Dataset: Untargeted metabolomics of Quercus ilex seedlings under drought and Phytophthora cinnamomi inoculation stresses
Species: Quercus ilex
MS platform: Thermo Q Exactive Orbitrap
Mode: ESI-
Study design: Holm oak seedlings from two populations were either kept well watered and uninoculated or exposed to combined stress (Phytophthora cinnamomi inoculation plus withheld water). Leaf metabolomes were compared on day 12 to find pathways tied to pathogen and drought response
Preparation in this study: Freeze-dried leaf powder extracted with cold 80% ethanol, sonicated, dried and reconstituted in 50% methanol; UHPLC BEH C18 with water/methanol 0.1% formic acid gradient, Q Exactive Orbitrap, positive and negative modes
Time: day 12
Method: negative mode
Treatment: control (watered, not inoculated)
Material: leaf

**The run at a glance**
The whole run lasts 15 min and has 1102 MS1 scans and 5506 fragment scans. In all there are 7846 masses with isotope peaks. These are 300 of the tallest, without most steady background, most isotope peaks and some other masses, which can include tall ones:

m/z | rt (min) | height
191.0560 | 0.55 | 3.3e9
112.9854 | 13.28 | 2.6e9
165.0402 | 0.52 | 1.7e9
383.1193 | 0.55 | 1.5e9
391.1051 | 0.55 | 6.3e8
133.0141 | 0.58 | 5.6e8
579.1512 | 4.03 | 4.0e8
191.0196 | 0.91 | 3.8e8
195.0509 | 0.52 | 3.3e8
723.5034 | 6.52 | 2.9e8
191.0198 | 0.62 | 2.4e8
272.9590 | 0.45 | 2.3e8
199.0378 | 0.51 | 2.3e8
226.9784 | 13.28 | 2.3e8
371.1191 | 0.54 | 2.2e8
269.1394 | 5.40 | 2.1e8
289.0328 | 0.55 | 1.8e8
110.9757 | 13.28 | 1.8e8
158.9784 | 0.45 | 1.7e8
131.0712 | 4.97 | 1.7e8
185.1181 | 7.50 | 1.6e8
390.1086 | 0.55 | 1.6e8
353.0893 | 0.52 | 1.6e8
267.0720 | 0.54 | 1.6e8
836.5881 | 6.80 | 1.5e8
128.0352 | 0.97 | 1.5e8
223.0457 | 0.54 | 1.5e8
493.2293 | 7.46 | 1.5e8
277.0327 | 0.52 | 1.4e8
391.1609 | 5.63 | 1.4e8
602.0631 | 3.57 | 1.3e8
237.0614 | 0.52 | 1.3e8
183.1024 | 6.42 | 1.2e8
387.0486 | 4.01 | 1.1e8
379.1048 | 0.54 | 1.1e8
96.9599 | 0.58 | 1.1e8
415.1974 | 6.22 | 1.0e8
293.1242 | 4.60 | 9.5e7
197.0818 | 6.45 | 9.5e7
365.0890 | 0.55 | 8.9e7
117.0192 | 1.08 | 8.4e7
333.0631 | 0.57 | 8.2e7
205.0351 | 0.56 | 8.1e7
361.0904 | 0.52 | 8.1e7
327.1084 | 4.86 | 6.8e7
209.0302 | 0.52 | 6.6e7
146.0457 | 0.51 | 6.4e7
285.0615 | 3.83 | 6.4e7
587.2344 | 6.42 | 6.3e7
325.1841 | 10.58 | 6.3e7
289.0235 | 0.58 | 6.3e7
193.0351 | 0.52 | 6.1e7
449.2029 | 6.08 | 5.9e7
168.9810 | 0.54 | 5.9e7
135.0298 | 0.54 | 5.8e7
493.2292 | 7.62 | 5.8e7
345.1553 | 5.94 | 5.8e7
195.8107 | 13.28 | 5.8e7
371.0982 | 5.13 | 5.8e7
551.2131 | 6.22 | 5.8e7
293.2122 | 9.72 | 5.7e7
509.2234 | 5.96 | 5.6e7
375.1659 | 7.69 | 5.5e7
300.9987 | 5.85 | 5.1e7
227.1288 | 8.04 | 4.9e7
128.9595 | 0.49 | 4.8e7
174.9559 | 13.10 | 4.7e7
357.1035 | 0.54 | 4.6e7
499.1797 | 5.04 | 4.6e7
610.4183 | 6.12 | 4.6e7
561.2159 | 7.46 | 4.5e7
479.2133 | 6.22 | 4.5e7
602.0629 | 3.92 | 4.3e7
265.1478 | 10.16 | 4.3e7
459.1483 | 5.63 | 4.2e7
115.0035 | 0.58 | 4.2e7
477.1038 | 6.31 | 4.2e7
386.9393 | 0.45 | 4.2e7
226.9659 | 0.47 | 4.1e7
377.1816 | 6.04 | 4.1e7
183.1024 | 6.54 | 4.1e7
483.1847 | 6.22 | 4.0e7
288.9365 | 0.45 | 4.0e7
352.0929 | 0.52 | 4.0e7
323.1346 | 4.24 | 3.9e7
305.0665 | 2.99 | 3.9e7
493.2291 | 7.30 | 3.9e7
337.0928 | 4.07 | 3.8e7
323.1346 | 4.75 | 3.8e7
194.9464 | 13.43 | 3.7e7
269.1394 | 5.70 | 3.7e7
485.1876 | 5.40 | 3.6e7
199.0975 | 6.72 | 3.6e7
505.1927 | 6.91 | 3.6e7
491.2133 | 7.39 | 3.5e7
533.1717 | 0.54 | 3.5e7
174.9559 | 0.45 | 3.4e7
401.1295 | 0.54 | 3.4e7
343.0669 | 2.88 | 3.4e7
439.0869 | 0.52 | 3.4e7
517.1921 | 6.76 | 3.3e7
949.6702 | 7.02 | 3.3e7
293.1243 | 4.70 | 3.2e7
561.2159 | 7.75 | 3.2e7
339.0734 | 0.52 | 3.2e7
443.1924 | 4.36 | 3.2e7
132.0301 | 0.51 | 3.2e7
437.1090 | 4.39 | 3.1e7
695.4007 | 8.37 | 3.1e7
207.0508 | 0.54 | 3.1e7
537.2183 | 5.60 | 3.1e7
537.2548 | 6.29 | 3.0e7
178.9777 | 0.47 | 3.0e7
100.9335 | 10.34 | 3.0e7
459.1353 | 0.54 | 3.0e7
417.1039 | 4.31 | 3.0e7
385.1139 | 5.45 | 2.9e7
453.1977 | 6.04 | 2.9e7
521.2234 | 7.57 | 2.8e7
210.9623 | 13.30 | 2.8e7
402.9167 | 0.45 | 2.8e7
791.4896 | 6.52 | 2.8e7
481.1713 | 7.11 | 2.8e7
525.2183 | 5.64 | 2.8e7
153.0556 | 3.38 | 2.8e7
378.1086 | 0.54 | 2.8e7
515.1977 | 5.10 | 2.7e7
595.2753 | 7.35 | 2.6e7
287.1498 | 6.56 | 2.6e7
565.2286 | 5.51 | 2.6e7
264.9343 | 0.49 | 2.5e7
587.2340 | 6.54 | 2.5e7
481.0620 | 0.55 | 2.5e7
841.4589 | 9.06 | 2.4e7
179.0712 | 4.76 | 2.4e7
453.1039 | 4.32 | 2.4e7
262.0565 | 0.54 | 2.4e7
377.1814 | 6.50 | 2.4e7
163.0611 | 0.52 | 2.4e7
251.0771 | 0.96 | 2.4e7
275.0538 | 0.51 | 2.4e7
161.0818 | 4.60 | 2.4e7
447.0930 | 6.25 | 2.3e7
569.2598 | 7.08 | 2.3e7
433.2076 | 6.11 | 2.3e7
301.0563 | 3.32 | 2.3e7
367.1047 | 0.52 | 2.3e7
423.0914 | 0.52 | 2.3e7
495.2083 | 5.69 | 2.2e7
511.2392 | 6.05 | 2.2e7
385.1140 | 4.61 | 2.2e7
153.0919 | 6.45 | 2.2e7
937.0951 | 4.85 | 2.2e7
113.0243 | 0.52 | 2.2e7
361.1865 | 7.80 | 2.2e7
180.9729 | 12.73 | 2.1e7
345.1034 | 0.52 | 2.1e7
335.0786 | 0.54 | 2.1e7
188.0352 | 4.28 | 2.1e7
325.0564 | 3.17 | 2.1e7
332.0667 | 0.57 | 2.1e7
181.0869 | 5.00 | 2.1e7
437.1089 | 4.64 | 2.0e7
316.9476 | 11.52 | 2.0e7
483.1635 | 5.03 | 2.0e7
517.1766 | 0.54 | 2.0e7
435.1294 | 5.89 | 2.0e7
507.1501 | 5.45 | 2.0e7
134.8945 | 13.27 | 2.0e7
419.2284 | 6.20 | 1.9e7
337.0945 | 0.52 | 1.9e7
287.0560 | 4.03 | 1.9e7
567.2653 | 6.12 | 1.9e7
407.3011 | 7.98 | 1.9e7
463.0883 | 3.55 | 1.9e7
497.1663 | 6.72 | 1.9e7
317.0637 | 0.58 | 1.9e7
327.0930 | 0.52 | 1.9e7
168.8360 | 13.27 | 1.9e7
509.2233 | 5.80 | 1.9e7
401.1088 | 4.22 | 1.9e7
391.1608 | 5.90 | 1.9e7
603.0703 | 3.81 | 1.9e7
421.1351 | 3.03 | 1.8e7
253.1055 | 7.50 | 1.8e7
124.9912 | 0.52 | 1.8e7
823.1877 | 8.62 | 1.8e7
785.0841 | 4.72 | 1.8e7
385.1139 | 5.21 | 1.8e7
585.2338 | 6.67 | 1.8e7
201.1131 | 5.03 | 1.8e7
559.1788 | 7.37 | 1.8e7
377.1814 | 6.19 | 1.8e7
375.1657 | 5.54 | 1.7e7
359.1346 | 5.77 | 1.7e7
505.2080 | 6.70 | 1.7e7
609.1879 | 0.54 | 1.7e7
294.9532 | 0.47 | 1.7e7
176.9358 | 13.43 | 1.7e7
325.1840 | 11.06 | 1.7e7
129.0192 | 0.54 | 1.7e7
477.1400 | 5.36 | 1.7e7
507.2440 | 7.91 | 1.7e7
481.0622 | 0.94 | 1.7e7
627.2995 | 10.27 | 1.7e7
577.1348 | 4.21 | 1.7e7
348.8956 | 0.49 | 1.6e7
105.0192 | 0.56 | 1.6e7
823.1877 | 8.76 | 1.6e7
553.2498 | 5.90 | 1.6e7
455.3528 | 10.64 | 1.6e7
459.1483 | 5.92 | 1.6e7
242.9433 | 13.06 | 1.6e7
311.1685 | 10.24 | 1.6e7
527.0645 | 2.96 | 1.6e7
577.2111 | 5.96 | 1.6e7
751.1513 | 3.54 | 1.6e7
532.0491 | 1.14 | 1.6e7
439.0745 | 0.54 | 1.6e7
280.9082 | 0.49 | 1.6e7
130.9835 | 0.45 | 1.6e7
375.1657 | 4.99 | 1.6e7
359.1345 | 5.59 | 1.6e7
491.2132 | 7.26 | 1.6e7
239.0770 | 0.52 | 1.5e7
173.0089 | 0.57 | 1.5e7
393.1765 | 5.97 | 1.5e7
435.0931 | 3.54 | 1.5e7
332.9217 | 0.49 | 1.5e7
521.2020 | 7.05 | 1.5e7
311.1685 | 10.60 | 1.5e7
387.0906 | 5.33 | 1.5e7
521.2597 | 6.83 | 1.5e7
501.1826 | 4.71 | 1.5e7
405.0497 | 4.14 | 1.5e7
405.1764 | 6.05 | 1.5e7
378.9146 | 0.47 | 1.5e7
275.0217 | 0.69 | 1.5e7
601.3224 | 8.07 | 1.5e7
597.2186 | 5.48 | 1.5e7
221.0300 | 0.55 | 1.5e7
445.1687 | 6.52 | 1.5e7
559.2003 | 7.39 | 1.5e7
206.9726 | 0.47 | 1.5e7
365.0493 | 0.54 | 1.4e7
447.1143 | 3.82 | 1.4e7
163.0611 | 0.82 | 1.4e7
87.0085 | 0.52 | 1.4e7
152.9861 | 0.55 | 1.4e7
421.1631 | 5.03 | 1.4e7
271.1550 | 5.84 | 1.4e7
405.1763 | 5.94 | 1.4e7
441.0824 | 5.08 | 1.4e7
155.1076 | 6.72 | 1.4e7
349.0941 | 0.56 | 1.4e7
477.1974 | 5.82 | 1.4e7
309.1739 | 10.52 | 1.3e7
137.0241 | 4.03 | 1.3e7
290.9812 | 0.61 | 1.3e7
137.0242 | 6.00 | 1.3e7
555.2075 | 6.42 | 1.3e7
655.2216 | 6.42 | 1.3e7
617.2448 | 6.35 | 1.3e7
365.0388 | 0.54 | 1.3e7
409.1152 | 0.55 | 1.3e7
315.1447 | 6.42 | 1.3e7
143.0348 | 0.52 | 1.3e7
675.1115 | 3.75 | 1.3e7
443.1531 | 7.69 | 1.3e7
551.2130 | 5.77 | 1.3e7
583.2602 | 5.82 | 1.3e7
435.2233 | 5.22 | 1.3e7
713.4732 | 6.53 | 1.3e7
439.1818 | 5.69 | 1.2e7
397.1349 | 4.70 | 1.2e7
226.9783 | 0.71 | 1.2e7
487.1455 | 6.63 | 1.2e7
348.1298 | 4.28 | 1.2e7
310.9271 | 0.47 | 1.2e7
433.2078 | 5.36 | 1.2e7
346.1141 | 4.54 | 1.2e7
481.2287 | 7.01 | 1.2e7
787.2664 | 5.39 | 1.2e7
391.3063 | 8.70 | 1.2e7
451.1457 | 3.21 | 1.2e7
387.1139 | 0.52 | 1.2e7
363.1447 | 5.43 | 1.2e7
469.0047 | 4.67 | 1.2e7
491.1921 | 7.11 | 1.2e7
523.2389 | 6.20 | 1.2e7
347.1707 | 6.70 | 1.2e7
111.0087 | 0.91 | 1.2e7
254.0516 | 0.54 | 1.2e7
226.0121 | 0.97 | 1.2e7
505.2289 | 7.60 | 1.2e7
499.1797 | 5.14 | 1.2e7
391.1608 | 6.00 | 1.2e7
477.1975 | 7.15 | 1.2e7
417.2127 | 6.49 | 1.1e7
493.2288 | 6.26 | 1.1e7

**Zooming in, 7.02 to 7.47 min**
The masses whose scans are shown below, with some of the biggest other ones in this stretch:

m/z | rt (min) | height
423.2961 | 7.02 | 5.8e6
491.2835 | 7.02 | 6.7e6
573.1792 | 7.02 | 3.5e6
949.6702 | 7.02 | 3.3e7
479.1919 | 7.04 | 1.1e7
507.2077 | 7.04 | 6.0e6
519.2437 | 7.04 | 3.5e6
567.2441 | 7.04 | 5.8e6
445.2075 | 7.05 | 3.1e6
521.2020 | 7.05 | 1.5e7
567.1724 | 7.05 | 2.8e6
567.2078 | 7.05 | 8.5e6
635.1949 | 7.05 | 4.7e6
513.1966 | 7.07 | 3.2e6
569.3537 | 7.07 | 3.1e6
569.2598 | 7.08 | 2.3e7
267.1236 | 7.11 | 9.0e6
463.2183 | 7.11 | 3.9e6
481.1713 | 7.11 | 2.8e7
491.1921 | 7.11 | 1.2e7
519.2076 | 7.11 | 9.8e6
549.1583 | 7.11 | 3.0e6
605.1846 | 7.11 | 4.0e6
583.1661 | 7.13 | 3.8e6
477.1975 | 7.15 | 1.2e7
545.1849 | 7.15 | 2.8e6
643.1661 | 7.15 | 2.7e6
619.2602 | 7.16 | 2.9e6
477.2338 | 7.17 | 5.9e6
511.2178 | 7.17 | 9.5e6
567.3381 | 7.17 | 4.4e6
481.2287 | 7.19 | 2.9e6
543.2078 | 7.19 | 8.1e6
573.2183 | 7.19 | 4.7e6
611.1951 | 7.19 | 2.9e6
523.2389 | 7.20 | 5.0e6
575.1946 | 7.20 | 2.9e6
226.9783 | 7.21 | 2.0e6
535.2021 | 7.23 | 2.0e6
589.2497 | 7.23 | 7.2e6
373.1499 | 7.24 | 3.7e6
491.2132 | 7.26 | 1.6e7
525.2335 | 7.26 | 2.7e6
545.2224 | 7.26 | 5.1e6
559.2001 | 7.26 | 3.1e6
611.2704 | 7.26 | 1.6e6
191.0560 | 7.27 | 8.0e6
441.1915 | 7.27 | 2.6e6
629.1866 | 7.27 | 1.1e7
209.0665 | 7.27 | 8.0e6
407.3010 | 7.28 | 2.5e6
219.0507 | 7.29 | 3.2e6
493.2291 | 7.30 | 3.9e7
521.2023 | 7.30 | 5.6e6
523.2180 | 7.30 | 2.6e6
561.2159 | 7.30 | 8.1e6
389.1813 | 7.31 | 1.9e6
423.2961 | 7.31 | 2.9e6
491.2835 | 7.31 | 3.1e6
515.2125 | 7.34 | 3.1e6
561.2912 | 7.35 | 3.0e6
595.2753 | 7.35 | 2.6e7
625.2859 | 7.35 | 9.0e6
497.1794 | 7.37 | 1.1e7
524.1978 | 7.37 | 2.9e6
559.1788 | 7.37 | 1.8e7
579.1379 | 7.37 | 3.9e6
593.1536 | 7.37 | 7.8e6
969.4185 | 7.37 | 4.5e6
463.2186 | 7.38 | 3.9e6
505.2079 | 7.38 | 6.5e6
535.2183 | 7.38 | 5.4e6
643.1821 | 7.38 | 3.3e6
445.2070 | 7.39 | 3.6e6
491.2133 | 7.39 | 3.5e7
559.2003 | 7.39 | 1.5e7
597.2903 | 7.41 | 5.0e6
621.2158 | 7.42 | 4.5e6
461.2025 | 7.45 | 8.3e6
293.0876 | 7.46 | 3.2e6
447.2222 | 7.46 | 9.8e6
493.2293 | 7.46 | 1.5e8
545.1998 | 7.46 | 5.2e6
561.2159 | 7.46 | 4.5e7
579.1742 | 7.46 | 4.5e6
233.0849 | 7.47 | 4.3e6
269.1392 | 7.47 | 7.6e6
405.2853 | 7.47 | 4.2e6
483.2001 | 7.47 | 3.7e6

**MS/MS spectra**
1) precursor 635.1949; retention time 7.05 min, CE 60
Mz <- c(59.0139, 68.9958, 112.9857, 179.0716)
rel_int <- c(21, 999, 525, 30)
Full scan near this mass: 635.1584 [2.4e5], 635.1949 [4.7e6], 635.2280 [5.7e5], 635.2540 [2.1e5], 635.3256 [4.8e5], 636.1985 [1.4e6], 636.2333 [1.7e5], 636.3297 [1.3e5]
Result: The ion is C28H34F3O13-. Another ion of the same compound would help confirm this. Confidence 0.94.
Annotated peaks: 68.9958: CF3- | 112.9857: C2F3O2-

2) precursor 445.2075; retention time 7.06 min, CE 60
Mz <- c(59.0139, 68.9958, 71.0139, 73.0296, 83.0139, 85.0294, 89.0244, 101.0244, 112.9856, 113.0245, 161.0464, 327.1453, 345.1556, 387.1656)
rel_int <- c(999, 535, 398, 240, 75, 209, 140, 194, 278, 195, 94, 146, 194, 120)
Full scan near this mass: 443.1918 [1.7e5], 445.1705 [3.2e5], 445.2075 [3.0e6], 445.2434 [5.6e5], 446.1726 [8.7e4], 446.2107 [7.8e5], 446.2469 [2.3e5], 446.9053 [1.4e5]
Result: Ion C21H33O10-, likely [M-H]- of C21H34O10; structure open. Confidence 0.94.
Structure candidates for C21H34O10 [M-H]-, most likely first: 18% C=CC(C)(CCC=C(C)C(=O)O)OC1OC(COC(=O)CC(C)(C)O)C(O)C(O)C1O (in silico) | 82% not listed
Annotated peaks: 59.0139: C2H3O2- | 71.0139: C3H3O2- | 73.0296: C3H5O2- | 83.0139: C4H3O2- | 85.0294: C4H5O2- | 89.0244: C3H5O3- | 101.0244: C4H5O3- | 113.0245: C5H5O3- | 161.0464: C6H9O5- | 327.1453: C16H23O7- | 345.1556: C16H25O8- | 387.1656: C18H27O9- (C3H6O lost)

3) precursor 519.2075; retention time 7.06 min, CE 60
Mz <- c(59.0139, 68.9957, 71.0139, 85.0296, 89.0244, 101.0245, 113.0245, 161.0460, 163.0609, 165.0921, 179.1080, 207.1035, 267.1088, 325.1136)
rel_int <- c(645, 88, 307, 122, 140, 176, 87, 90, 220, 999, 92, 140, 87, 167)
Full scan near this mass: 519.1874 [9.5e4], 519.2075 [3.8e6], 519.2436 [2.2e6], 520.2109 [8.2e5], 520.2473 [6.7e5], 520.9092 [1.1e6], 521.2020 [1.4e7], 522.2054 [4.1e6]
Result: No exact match. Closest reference: a known compound, CC(CCc1ccc(O)cc1)OC1OC(COC2OCC(O)(CO)C2O)C(O)C(O)C1O ([M+HCOO]- 505.1927), shifted by +14.0157 (+CH2). Formula C22H34O11, [M+HCOO]-. The scaffold is a hypothesis.
Annotated peaks: 59.0139: C2H3O2- | 71.0139: C3H3O2- | 85.0296: C4H5O2- | 89.0244: C3H5O3- | 101.0245: C4H5O3- | 113.0245: C5H5O3- | 161.0460: C6H9O5- | 165.0921: C10H13O2- | 179.1080: C11H15O2-

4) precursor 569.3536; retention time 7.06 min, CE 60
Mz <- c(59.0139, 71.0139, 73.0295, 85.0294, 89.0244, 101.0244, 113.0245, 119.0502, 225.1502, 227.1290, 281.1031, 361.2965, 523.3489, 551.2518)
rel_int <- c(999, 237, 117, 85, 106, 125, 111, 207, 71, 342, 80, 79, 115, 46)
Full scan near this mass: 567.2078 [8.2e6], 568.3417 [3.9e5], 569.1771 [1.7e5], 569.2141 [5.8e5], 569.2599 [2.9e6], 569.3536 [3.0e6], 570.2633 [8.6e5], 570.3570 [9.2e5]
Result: The ion is C27H53O12-. Confidence 1.00.
Annotated peaks: 59.0139: C2H3O2- | 71.0139: C3H3O2- | 73.0295: C3H5O2- | 85.0294: C4H5O2- | 89.0244: C3H5O3- | 101.0244: C4H5O3- | 113.0245: C5H5O3- | 119.0502: C8H7O- | 225.1502: C13H21O3- | 227.1290: C12H19O4- | 281.1031: C14H17O6- | 361.2965: C20H41O5- | 523.3489: C26H51O10- (CH2O2 lost)

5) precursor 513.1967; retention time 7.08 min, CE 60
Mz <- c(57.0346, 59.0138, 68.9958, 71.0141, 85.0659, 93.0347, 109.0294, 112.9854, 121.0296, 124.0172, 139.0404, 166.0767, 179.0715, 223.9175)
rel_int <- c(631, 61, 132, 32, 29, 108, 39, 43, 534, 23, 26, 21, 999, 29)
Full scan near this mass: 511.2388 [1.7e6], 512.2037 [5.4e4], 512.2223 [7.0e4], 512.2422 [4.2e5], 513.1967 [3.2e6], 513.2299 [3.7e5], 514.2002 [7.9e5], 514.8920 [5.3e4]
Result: Comes out with scan 2, and together they fit one molecule, C21H34O10, as [M-H]- there and [M-H+HCOONa]- here. That would make the ion C22H34NaO12-.
Annotated peaks: 57.0346: C3H5O- | 59.0138: C2H3O2- | 68.9958: CH2NaO2- | 93.0347: C6H5O- | 112.9854: C2H2NaO4- | 121.0296: C7H5O2- | 179.0715: C10H11O3-

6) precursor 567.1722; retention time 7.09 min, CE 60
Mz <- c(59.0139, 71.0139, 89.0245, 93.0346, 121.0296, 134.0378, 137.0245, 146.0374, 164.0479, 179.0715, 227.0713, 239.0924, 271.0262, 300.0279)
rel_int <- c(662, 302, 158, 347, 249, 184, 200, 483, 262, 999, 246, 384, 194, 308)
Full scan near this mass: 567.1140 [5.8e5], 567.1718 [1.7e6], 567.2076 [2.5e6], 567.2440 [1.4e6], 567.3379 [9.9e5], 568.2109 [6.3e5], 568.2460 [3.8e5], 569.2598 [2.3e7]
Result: Ion formula probably C26H31O14-. Confidence 0.79. The spectrum may be mixed.
Annotated peaks: 59.0139: C2H3O2- | 71.0139: C3H3O2- | 89.0245: C3H5O3- | 93.0346: C6H5O- | 121.0296: C7H5O2- | 134.0378: C8H6O2-• | 137.0245: C7H5O3- | 146.0374: C9H6O2-• | 164.0479: C9H8O3-• | 179.0715: C10H11O3- | 227.0713: C14H11O3- | 239.0924: C12H15O5- | 300.0279: C15H8O7-•

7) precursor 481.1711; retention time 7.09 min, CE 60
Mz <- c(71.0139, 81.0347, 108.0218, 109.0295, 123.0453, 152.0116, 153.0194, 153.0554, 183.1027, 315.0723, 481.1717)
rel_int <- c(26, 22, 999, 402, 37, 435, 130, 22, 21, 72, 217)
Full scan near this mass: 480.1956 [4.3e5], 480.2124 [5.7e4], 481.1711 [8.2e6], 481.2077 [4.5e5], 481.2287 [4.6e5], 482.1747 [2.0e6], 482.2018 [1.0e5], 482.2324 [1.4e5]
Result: Ion C23H29O11-, likely [M-H]- of C23H30O11; structure open. Confidence 1.00.
Structure candidates for C23H30O11 [M-H]-, most likely first: 15% CC(C)(O)C1CC=C(C(=O)OCC2OC(Oc3ccc(O)c(C(=O)O)c3)C(O)C(O)C2O)CC1 (in silico) | 85% not listed
Annotated peaks: 108.0218: C6H4O2-• | 109.0295: C6H5O2- | 152.0116: C7H4O4-• | 153.0194: C7H5O4- | 315.0723: C13H15O9- | 481.1717: C23H29O11- precursor

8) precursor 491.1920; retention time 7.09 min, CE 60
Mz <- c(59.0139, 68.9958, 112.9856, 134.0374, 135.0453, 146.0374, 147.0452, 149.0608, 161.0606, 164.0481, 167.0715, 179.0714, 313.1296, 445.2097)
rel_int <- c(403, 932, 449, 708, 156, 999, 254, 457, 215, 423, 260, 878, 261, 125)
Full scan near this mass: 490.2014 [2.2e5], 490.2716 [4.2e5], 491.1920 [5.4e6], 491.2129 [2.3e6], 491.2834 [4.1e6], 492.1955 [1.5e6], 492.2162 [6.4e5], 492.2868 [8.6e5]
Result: [M-H]- of C25H32O10; a weak lead is COc1cc(C2Oc3cc(CCCOC4OC(C)C(O)C(O)C4O)ccc3OC2CO)ccc1O or something close to it. Confidence 0.51. The spectrum may be mixed.
Structure candidates for C25H32O10 [M-H]-, most likely first: 6% COc1cc(C2Oc3cc(CCCOC4OC(C)C(O)C(O)C4O)ccc3OC2CO)ccc1O | 6% COc1cc(C2Oc3ccc(CCCOC4OC(C)C(O)C(O)C4O)cc3OC2CO)ccc1O | 88% not listed
Annotated peaks: 59.0139: C2H3O2- | 134.0374: C8H6O2-• | 135.0453: C8H7O2- | 146.0374: C9H6O2-• | 147.0452: C9H7O2- | 149.0608: C9H9O2- | 161.0606: C10H9O2- | 164.0481: C9H8O3-• | 167.0715: C9H11O3- | 179.0714: C10H11O3- | 313.1296: C15H21O7-

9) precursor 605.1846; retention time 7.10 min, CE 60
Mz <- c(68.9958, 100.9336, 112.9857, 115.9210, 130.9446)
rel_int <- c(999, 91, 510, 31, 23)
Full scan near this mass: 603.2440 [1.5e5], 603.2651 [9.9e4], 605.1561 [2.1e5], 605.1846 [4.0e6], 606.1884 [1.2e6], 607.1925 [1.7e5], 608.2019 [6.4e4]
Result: Elutes with scan 8, and together they fit one molecule, C25H32O10, as [M-H]- there and [M+CF3COO]- here. So this ion is probably C27H32F3O12-.
Annotated peaks: 68.9958: CF3- | 112.9857: C2F3O2-

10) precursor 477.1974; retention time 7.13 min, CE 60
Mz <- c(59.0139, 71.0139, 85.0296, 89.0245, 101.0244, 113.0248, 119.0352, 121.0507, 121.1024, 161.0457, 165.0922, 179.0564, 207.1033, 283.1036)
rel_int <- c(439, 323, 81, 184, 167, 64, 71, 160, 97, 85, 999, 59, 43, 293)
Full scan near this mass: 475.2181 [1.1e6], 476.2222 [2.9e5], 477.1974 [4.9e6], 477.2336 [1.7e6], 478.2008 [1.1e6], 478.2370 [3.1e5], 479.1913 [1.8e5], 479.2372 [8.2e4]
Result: Level 3: related to the [M+HCOO]- ion of jasminoside R, CC1=C(C(=O)OC2OC(COC3OC(CO)C(O)C(O)C3O)C(O)C(O)C2O)C(C)(C)CC=C1, with -C2H2O2 (-58.0055 Da). Ion C21H33O12-, neutral C20H32O10. The link is tentative.
Annotated peaks: 59.0139: C2H3O2- | 71.0139: C3H3O2- | 85.0296: C4H5O2- | 89.0245: C3H5O3- | 101.0244: C4H5O3- | 113.0248: C5H5O3- | 119.0352: C4H7O4- | 121.0507: C4H9O4- | 121.1024: C9H13- | 161.0457: C6H9O5- | 165.0922: C10H13O2- | 179.0564: C6H11O6-

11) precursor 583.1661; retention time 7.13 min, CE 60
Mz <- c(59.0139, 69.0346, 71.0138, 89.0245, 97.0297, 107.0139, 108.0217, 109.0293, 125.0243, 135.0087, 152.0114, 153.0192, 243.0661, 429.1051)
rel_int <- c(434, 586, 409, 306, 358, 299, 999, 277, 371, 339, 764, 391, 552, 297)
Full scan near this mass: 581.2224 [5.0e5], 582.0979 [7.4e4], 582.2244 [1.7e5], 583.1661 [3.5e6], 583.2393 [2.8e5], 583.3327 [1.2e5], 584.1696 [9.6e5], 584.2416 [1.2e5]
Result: Ion C26H31O15-, likely [M+HCOO]- of C25H30O13; structure open. Confidence 0.98.
Structure candidates for C25H30O13 [M+HCOO]-, most likely first: 15% O=C(OCc1ccccc1)c1cc(O)ccc1OC1OC(COC2OCC(O)C(O)C2O)C(O)C(O)C1O (in silico) | 85% not listed
Annotated peaks: 59.0139: C2H3O2- | 69.0346: C4H5O- | 71.0138: C3H3O2- | 89.0245: C3H5O3- | 97.0297: C5H5O2- | 108.0217: C6H4O2-• | 109.0293: C6H5O2- | 125.0243: C6H5O3- | 152.0114: C7H4O4-• | 153.0192: C7H5O4- | 243.0661: C14H11O4- | 429.1051: C18H21O12-

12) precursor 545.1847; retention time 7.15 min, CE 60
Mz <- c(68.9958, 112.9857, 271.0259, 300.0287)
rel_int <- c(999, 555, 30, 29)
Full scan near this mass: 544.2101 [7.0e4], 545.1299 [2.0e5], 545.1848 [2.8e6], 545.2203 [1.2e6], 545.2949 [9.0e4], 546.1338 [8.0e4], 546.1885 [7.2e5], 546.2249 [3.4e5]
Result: Comes out with scan 10, and together they fit one molecule, C20H32O10, as [M+HCOO]- there and [M+HCOO+HCOONa]- here. The ion is then C22H34NaO14-.
Annotated peaks: 68.9958: CH2NaO2- | 112.9857: C2H2NaO4-

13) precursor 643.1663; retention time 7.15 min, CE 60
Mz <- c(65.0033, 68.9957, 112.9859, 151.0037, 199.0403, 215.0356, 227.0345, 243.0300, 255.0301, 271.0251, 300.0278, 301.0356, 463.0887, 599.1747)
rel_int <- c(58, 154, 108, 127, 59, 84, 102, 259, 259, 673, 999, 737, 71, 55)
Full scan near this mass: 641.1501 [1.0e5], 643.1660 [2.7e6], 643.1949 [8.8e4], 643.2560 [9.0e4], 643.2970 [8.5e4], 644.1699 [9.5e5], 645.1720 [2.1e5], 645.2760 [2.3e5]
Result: Ion C31H31O15-, likely [M-H]- of C31H32O15; structure open. Confidence 0.98.
Annotated peaks: 65.0033: C4HO- | 199.0403: C12H7O3- | 215.0356: C12H7O4- | 227.0345: C13H7O4- | 243.0300: C13H7O5- | 300.0278: C15H8O7-• | 301.0356: C15H9O7- | 463.0887: C21H19O12-

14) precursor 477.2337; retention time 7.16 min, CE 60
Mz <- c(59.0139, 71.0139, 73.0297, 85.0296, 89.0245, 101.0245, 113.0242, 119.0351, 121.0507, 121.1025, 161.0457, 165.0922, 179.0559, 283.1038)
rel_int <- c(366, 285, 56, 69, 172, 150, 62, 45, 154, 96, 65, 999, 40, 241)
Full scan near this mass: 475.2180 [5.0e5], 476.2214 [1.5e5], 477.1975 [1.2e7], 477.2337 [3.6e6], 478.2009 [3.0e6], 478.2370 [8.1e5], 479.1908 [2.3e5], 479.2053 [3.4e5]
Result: The ion is C22H37O11-. Confidence 0.95.
Annotated peaks: 59.0139: C2H3O2- | 71.0139: C3H3O2- | 73.0297: C3H5O2- | 85.0296: C4H5O2- | 89.0245: C3H5O3- | 101.0245: C4H5O3- | 113.0242: C5H5O3- | 119.0351: C4H7O4- | 121.0507: C4H9O4- | 121.1025: C9H13- | 161.0457: C6H9O5- | 165.0922: C10H13O2- | 283.1038: C10H19O9-

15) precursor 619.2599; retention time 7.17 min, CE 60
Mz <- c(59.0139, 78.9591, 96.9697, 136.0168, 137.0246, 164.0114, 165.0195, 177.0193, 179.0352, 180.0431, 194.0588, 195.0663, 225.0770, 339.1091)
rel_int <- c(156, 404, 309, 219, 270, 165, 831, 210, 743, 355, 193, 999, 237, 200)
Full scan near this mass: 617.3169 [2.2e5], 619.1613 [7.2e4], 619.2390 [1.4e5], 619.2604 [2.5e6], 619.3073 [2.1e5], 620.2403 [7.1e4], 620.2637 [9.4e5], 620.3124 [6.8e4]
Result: Low-mass fragments fit 59.0139 C2H3O2-.

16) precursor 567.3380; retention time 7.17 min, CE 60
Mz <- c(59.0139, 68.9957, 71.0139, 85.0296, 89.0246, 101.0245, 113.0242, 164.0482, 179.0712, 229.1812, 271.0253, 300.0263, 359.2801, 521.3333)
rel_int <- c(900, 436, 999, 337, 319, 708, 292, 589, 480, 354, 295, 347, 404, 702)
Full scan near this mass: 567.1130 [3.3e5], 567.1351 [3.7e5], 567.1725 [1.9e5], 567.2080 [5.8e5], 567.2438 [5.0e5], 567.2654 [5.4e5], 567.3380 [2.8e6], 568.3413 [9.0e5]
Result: The ion is C27H51O12-. Confidence 0.90.
Annotated peaks: 59.0139: C2H3O2- | 71.0139: C3H3O2- | 85.0296: C4H5O2- | 89.0246: C3H5O3- | 101.0245: C4H5O3- | 113.0242: C5H5O3- | 164.0482: C9H8O3-• | 179.0712: C10H11O3- | 229.1812: C13H25O3- | 359.2801: C20H39O5- | 521.3333: C26H49O10- (CH2O2 lost)

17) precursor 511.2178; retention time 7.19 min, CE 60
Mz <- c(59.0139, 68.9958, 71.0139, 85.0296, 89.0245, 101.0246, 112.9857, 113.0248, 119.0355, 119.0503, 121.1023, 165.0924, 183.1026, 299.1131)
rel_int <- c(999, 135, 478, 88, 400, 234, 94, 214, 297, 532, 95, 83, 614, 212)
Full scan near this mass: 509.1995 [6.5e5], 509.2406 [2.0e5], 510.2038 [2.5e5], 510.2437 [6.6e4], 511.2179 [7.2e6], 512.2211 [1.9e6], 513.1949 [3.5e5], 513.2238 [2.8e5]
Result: The ion is C25H35O11-. Confidence 0.94.
Annotated peaks: 59.0139: C2H3O2- | 71.0139: C3H3O2- | 85.0296: C4H5O2- | 89.0245: C3H5O3- | 101.0246: C4H5O3- | 113.0248: C5H5O3- | 119.0355: C4H7O4- | 119.0503: C8H7O- | 121.1023: C9H13- | 165.0924: C10H13O2- | 183.1026: C10H15O3- | 299.1131: C14H19O7-

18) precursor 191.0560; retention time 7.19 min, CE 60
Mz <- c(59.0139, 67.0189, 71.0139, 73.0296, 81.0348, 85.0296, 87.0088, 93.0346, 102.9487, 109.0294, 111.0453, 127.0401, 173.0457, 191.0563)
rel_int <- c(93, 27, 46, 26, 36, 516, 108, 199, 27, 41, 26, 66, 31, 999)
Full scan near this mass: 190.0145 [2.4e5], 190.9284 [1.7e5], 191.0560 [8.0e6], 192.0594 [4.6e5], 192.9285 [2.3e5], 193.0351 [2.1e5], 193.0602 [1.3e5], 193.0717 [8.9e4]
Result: Putatively Quinic acid (C7H12O6, [M-H]-): O=C(O)C1(O)CC(O)C(O)C(O)C1 Stereochemistry is not determined.
Annotated peaks: 59.0139: C2H3O2- acetate or sugar cross-ring ion | 67.0189: C4H3O- | 71.0139: C3H3O2- | 73.0296: C3H5O2- | 81.0348: C5H5O- | 85.0296: C4H5O2- | 87.0088: C3H3O3- | 93.0346: C6H5O- | 109.0294: C6H5O2- | 111.0453: C6H7O2- (CH4O4 lost) | 127.0401: C6H7O3- (CH2O2 + H2O lost) | 173.0457: C7H9O5- (H2O lost) | 191.0563: C7H11O6- precursor

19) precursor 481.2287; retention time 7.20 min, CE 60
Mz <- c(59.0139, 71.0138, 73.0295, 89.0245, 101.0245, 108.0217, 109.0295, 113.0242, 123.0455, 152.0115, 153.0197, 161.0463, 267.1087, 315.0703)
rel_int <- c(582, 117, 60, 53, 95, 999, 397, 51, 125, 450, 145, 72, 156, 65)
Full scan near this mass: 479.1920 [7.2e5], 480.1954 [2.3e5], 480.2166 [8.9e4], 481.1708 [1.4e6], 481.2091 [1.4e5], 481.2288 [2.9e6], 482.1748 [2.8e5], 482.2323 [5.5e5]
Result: The ion is C21H37O12-. Confidence 0.98.
Annotated peaks: 59.0139: C2H3O2- | 71.0138: C3H3O2- | 73.0295: C3H5O2- | 89.0245: C3H5O3- | 101.0245: C4H5O3- | 108.0217: C6H4O2-• | 109.0295: C6H5O2- | 113.0242: C5H5O3- | 123.0455: C7H7O2- | 152.0115: C7H4O4-• | 153.0197: C7H5O4- | 161.0463: C6H9O5- | 267.1087: C10H19O8-

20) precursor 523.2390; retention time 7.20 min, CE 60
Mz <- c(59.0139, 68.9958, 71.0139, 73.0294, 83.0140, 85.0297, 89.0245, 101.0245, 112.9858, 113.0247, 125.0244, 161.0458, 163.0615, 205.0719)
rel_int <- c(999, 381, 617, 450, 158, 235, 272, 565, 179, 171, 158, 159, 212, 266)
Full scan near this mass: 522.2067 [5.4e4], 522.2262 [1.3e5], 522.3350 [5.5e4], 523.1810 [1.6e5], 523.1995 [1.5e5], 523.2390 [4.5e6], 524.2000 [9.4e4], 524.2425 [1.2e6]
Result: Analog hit: a known compound | CC12CCC(C(OC3OC(COC4OCC(O)(CO)C4O)C(O)C(O)C3O)C1)C(C)(C)O2 | [M+HCOO]- | delta +14.0157 | +CH2. Likely C22H38O11, observed as [M+HCOO]-. Likely change: one more CH2 (methylated form or homolog). The formula is firmer than the structure.
Annotated peaks: 59.0139: C2H3O2- | 71.0139: C3H3O2- | 73.0294: C3H5O2- | 83.0140: C4H3O2- | 85.0297: C4H5O2- | 89.0245: C3H5O3- | 101.0245: C4H5O3- | 113.0247: C5H5O3- | 125.0244: C6H5O3- | 161.0458: C6H9O5- | 205.0719: C8H13O6-

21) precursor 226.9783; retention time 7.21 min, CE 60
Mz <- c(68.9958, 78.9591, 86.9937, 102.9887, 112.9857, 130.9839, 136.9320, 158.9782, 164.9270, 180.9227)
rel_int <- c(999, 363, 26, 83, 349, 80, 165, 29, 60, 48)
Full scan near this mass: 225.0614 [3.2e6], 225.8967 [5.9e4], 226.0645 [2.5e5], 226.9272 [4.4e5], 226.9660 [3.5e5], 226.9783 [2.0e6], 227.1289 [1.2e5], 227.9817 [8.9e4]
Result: The ion is C4HF6O4-. Confidence 0.98. Class: Carboxylic acids and derivatives.
Annotated peaks: 68.9958: CF3- | 112.9857: C2F3O2-

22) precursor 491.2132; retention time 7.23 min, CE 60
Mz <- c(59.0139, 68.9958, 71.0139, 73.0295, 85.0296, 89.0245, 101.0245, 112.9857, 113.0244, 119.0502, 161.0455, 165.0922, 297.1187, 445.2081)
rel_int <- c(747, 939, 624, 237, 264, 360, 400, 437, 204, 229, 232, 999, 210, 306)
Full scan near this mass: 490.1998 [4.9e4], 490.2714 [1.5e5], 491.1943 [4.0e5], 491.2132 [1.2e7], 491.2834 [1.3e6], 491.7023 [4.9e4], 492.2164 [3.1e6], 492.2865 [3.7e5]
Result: The ion is C22H35O12-. Confidence 1.00.
Annotated peaks: 59.0139: C2H3O2- | 71.0139: C3H3O2- | 73.0295: C3H5O2- | 85.0296: C4H5O2- | 89.0245: C3H5O3- | 101.0245: C4H5O3- | 113.0244: C5H5O3- | 119.0502: C8H7O- | 161.0455: C6H9O5- | 165.0922: C10H13O2- | 297.1187: C11H21O9- | 445.2081: C21H33O10- (CH2O2 lost)

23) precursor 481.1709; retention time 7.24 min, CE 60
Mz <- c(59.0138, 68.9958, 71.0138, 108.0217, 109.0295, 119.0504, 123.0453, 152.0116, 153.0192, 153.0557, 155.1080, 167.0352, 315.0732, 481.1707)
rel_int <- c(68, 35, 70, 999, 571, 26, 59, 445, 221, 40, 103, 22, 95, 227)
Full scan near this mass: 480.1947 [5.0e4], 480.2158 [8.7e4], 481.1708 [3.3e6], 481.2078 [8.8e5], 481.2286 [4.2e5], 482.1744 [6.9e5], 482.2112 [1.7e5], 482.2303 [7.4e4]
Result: Ion C23H29O11-, likely [M-H]- of C23H30O11; structure open. Confidence 0.98. Class: Saccharolipids.
Structure candidates for C23H30O11 [M-H]-, most likely first: 15% CC(C)(O)C1CC=C(C(=O)OCC2OC(Oc3ccc(O)c(C(=O)O)c3)C(O)C(O)C2O)CC1 (in silico) | 85% not listed
Annotated peaks: 59.0138: C2H3O2- | 71.0138: C3H3O2- | 108.0217: C6H4O2-• | 109.0295: C6H5O2- | 123.0453: C7H7O2- | 152.0116: C7H4O4-• | 153.0192: C7H5O4- | 155.1080: C9H15O2- | 315.0732: C13H15O9- | 481.1707: C23H29O11- precursor

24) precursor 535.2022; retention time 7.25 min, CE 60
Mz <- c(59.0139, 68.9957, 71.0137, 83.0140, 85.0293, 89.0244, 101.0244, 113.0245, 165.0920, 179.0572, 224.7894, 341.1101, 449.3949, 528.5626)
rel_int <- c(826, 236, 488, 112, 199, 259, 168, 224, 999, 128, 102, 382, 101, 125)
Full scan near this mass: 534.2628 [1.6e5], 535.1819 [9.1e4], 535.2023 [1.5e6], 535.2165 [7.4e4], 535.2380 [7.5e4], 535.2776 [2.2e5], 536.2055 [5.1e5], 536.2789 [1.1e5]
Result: The ion is C23H35O14-. Confidence 1.00.
Annotated peaks: 59.0139: C2H3O2- | 71.0137: C3H3O2- | 83.0140: C4H3O2- | 85.0293: C4H5O2- | 89.0244: C3H5O3- | 101.0244: C4H5O3- | 113.0245: C5H5O3- | 165.0920: C10H13O2- | 179.0572: C6H11O6- | 341.1101: C12H21O11-

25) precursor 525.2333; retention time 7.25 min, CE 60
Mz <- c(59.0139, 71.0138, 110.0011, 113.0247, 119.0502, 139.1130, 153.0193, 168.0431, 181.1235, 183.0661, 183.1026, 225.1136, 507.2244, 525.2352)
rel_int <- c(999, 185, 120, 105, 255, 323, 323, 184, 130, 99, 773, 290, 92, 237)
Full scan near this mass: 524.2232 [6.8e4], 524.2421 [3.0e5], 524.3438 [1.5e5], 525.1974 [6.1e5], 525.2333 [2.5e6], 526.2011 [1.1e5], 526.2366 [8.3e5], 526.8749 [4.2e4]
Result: Ion C26H37O11-, likely [M-H]- of C26H38O11; structure open. Confidence 0.93.
Annotated peaks: 59.0139: C2H3O2- | 71.0138: C3H3O2- | 113.0247: C5H5O3- | 119.0502: C8H7O- | 139.1130: C9H15O- | 153.0193: C7H5O4- | 168.0431: C8H8O4-• | 181.1235: C11H17O2- | 183.0661: C9H11O4- | 183.1026: C10H15O3- | 225.1136: C12H17O4- | 507.2244: C26H35O10- (H2O lost) | 525.2352: C26H37O11- precursor

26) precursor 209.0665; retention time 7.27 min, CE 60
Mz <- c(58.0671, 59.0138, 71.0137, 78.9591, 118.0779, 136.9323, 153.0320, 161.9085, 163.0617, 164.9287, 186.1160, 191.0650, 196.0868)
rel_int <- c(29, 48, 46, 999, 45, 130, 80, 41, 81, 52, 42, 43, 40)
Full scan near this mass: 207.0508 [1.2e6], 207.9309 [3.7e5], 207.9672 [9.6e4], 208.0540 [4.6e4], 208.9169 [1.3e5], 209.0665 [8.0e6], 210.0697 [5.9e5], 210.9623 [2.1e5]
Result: Ion formula probably C7H13O7-. Some main peaks are unassigned, so the spectrum may be mixed.

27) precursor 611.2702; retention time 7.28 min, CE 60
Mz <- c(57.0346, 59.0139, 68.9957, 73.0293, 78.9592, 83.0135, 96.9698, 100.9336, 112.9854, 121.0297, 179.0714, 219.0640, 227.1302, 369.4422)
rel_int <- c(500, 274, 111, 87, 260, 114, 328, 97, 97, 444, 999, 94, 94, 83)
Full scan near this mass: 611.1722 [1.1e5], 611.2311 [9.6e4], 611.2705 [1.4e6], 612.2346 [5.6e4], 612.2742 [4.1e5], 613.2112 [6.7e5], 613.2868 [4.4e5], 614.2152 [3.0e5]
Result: Low-mass fragments fit 83.0135 C4H3O2-, 73.0293 C3H5O2-, 59.0139 C2H3O2-, 57.0346 C3H5O-.

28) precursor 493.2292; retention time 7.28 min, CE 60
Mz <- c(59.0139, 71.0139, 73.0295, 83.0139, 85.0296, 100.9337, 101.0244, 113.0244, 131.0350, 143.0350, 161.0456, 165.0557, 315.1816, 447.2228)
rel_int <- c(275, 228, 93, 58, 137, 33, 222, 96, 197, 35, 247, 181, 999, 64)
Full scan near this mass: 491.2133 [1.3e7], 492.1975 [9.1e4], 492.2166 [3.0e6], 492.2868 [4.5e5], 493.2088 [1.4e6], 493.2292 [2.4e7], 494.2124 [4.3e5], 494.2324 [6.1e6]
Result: The ion is C22H37O12-. Confidence 1.00.
Annotated peaks: 59.0139: C2H3O2- | 71.0139: C3H3O2- | 73.0295: C3H5O2- | 83.0139: C4H3O2- | 85.0296: C4H5O2- | 101.0244: C4H5O3- | 113.0244: C5H5O3- | 131.0350: C5H7O4- | 161.0456: C6H9O5- | 165.0557: C9H9O3- | 315.1816: C16H27O6- | 447.2228: C21H35O10- (CH2O2 lost)

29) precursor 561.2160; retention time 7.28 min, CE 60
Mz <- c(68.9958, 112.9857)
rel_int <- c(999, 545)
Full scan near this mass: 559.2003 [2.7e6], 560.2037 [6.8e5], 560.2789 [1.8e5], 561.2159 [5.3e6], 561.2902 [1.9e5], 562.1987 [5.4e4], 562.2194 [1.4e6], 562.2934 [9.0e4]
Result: The ion is C23H38NaO14-. Another ion of the same compound would help confirm this. Confidence 0.98.
Annotated peaks: 68.9958: CH2NaO2- | 112.9857: C2H2NaO4-

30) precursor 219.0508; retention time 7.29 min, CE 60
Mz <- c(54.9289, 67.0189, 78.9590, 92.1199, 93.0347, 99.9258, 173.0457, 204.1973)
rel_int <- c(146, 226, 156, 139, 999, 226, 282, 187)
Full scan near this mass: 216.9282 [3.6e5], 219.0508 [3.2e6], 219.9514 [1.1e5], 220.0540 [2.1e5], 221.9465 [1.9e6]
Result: The ion is C8H11O7-. Confidence 0.99.
Annotated peaks: 67.0189: C4H3O- | 93.0347: C6H5O- | 173.0457: C7H9O5- (CH2O2 lost)

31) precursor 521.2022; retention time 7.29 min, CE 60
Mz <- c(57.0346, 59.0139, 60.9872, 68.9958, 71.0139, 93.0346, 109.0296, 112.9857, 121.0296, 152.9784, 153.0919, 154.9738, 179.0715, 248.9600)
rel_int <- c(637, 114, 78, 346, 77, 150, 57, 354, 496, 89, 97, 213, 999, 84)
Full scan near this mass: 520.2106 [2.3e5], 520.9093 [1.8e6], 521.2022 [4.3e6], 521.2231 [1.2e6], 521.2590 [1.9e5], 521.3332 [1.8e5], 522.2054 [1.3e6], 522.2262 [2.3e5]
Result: Ion formula probably C26H33O11-. Confidence 0.59.
Annotated peaks: 57.0346: C3H5O- | 59.0139: C2H3O2- | 71.0139: C3H3O2- | 93.0346: C6H5O- | 109.0296: C6H5O2- | 121.0296: C7H5O2- | 153.0919: C9H13O2- | 179.0715: C10H11O3-

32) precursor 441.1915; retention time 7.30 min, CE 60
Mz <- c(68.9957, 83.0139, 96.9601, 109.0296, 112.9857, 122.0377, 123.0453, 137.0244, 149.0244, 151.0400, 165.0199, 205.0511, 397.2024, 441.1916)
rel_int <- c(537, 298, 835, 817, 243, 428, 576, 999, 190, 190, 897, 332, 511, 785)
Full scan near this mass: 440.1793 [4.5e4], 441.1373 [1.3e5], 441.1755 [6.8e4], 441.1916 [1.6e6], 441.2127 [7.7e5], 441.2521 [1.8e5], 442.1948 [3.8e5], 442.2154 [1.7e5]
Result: Ion formula probably C25H29O7-. Confidence 0.61.
Annotated peaks: 83.0139: C4H3O2- | 109.0296: C6H5O2- | 122.0377: C7H6O2-• | 123.0453: C7H7O2- | 137.0244: C7H5O3- | 149.0244: C8H5O3- | 151.0400: C8H7O3- | 165.0199: C8H5O4- | 205.0511: C11H9O4- | 397.2024: C24H29O5- (CO2 lost) | 441.1916: C25H29O7- precursor

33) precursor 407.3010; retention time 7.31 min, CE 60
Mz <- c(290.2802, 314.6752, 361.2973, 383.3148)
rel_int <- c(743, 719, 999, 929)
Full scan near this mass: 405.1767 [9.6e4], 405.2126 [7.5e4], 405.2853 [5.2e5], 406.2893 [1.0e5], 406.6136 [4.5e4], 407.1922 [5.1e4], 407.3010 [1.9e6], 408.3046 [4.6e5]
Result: Ion formula probably C21H43O7-.

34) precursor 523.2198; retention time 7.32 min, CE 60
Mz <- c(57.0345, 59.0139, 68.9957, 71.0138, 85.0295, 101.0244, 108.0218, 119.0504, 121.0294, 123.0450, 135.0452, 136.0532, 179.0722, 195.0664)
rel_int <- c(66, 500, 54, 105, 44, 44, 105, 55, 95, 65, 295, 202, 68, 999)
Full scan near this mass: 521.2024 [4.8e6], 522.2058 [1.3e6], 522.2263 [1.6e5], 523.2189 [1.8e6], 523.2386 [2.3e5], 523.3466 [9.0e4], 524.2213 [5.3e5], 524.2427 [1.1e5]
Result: Ion C26H35O11-, likely [M-H]- of C26H36O11; structure open. Confidence 0.97.
Annotated peaks: 57.0345: C3H5O- | 59.0139: C2H3O2- | 71.0138: C3H3O2- | 85.0295: C4H5O2- | 101.0244: C4H5O3- | 108.0218: C6H4O2-• | 119.0504: C8H7O- | 121.0294: C7H5O2- | 123.0450: C7H7O2- | 135.0452: C8H7O2- | 136.0532: C8H8O2-• | 179.0722: C10H11O3- | 195.0664: C10H11O4-

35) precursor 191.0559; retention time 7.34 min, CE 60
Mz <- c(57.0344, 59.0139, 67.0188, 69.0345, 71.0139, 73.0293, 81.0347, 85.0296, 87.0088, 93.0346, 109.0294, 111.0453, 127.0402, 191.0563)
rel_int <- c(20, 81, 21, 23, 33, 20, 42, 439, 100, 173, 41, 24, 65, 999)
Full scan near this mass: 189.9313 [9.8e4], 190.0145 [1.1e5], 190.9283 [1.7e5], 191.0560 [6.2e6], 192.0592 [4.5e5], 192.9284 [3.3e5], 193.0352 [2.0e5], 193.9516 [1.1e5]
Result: C7H12O6, seen as [M-H]-. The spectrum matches Quinic acid, C1C(O)C(O)C(O)CC1(O)C(=O)O (MSI level 2).
Annotated peaks: 57.0344: C3H5O- | 59.0139: C2H3O2- acetate or sugar cross-ring ion | 67.0188: C4H3O- | 69.0345: C4H5O- | 71.0139: C3H3O2- | 73.0293: C3H5O2- | 81.0347: C5H5O- | 85.0296: C4H5O2- | 87.0088: C3H3O3- | 93.0346: C6H5O- | 109.0294: C6H5O2- | 111.0453: C6H7O2- (CH4O4 lost) | 127.0402: C6H7O3- (CH2O2 + H2O lost) | 191.0563: C7H11O6- precursor

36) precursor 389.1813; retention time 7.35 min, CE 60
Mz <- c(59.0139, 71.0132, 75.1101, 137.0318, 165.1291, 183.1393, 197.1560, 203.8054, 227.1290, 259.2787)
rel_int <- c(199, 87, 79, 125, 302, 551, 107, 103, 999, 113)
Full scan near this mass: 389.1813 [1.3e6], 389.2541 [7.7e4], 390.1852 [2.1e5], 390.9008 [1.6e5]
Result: Ion C18H29O9-, likely [M-H]- of C18H30O9; structure open. Confidence 0.96.
Annotated peaks: 59.0139: C2H3O2- | 71.0132: C3H3O2- | 165.1291: C11H17O- | 183.1393: C11H19O2- | 227.1290: C12H19O4-

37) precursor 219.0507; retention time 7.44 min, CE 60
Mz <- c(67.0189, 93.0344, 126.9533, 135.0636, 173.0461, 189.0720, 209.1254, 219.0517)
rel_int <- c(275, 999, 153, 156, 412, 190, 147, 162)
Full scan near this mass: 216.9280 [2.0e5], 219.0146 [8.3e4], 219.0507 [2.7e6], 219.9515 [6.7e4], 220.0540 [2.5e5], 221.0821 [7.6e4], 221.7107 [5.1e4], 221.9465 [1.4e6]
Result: The ion is C8H11O7-. Confidence 1.00.
Annotated peaks: 67.0189: C4H3O- | 93.0344: C6H5O- | 173.0461: C7H9O5- (CH2O2 lost) | 219.0517: C8H11O7- precursor

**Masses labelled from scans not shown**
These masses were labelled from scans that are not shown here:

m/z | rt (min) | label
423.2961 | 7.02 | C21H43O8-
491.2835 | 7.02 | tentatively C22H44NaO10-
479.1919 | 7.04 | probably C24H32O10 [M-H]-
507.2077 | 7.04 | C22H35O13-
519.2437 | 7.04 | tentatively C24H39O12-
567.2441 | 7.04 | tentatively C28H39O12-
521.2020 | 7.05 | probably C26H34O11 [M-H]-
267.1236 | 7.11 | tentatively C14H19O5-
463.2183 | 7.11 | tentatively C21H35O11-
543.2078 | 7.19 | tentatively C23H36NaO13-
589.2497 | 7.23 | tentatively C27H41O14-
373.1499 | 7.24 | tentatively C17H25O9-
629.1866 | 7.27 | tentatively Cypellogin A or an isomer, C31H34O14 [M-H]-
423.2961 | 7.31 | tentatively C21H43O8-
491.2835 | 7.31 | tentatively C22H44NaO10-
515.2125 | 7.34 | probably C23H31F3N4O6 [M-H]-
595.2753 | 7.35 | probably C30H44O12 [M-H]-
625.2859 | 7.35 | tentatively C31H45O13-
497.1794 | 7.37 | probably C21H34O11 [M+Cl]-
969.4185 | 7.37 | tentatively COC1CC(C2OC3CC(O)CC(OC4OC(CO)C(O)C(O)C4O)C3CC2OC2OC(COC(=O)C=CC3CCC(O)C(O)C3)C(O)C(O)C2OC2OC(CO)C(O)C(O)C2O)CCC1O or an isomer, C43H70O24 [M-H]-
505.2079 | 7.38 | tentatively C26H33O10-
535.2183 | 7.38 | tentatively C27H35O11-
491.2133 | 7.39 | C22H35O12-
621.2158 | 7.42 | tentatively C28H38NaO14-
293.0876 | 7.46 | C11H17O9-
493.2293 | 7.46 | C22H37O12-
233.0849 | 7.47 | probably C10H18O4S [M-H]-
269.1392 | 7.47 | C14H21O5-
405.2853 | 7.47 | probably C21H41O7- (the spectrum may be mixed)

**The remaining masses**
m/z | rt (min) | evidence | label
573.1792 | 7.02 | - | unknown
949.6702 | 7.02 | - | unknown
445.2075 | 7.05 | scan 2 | probably C21H34O10 [M-H]-
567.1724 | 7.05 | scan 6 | tentatively C26H31O14- (the spectrum may be mixed)
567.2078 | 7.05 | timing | probably [M+HCOO]- of the molecule that gives 521.2020 (C26H34O11)
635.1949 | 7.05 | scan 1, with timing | probably [M+CF3COO]- of the molecule that gives 521.2020 (C26H34O11)
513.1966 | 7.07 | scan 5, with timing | probably [M-H+HCOONa]- of the molecule that gives 445.2075 (C21H34O10)
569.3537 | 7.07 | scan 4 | C27H53O12-
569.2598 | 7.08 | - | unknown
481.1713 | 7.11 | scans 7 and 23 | probably C23H30O11 [M-H]-
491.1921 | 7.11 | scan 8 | tentatively COc1cc(C2Oc3cc(CCCOC4OC(C)C(O)C(O)C4O)ccc3OC2CO)ccc1O or an isomer, C25H32O10 [M-H]- (the spectrum may be mixed)
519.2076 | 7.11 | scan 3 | probably C22H34O11 [M+HCOO]-
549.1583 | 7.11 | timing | probably [M-H+HCOONa]- of the molecule that gives 481.1713 (C23H30O11)
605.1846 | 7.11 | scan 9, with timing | probably [M+CF3COO]- of the molecule that gives 491.1921 (C25H32O10)
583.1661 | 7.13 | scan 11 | probably C25H30O13 [M+HCOO]-
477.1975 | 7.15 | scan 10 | probably C20H32O10 [M+HCOO]-
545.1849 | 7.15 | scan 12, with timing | probably [M+HCOO+HCOONa]- of the molecule that gives 477.1975 (C20H32O10)
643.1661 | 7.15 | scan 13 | probably C31H32O15 [M-H]-
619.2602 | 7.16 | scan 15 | unknown
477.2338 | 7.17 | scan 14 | C22H37O11-
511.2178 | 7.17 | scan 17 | C25H35O11-
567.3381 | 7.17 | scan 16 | C27H51O12-
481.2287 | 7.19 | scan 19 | C21H37O12-
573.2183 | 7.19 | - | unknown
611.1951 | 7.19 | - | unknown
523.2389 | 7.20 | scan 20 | probably C22H38O11 [M+HCOO]-
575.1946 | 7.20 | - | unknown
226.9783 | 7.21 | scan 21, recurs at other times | C4HF6O4- (perhaps background, or a peak's tail)
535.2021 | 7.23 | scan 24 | C23H35O14-
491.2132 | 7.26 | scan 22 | C22H35O12-
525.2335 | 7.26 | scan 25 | probably C26H38O11 [M-H]-
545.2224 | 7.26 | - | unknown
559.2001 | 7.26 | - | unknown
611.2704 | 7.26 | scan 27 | unknown
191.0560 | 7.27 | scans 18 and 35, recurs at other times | putatively Quinic acid, C7H12O6 [M-H]- (perhaps background, or a peak's tail)
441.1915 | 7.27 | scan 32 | tentatively C25H29O7-
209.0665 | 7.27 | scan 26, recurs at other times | tentatively C7H13O7- (the spectrum may be mixed) (perhaps background, or a peak's tail)
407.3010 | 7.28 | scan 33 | tentatively C21H43O7-
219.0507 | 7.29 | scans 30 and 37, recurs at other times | C8H11O7- (perhaps background, or a peak's tail)
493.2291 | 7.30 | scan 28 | C22H37O12-
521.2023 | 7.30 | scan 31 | tentatively C26H33O11-
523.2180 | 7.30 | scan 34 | probably C26H36O11 [M-H]-
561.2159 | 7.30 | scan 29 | probably C23H38NaO14-
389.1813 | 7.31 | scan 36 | probably C18H30O9 [M-H]-
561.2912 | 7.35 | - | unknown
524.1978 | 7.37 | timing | probably [M+NO3]- of the molecule that gives 497.1794 (C21H34O11)
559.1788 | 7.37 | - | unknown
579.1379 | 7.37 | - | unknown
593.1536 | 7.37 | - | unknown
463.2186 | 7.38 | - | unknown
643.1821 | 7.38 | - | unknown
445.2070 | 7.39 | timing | probably [M-H]- of the molecule that gives 491.2133 (C21H34O10)
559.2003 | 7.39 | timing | probably [M+HCOO+HCOONa]- of the molecule that gives 491.2133 (C21H34O10)
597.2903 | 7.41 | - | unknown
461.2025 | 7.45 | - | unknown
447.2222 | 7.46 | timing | probably [M-H]- of the molecule that gives 493.2293 (C21H36O10)
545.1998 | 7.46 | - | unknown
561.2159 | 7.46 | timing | probably [M+HCOO+HCOONa]- of the molecule that gives 493.2293 (C21H36O10)
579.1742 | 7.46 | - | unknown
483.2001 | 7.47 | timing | probably [M+Cl]- of the molecule that gives 493.2293 (C21H36O10)

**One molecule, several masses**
- At 7.05 min, 2 masses probably come from one molecule, C21H34O10: 445.2075 [M-H]- and 513.1966 [M-H+HCOONa]-.
- At 7.05 min, 3 masses probably come from one molecule, C26H34O11: 521.2020 [M-H]-, 567.2078 [M+HCOO]- and 635.1949 [M+CF3COO]-.
- At 7.11 min, 2 masses probably come from one molecule, tentatively COc1cc(C2Oc3cc(CCCOC4OC(C)C(O)C(O)C4O)ccc3OC2CO)ccc1O or an isomer (C25H32O10): 491.1921 [M-H]- and 605.1846 [M+CF3COO]-.
- At 7.11 min, 2 masses probably come from one molecule, C23H30O11: 481.1713 [M-H]- and 549.1583 [M-H+HCOONa]-.
- At 7.15 min, 2 masses probably come from one molecule, C20H32O10: 477.1975 [M+HCOO]- and 545.1849 [M+HCOO+HCOONa]-.
- At 7.37 min, 2 masses probably come from one molecule, C21H34O11: 497.1794 [M+Cl]- and 524.1978 [M+NO3]-.
- At 7.39 min, 3 masses probably come from one molecule, C21H34O10: 491.2133 [M+HCOO]-, 445.2070 [M-H]- and 559.2003 [M+HCOO+HCOONa]-.
- At 7.46 min, 4 masses probably come from one molecule, C21H36O10: 493.2293 [M+HCOO]-, 447.2222 [M-H]-, 483.2001 [M+Cl]- and 561.2159 [M+HCOO+HCOONa]-.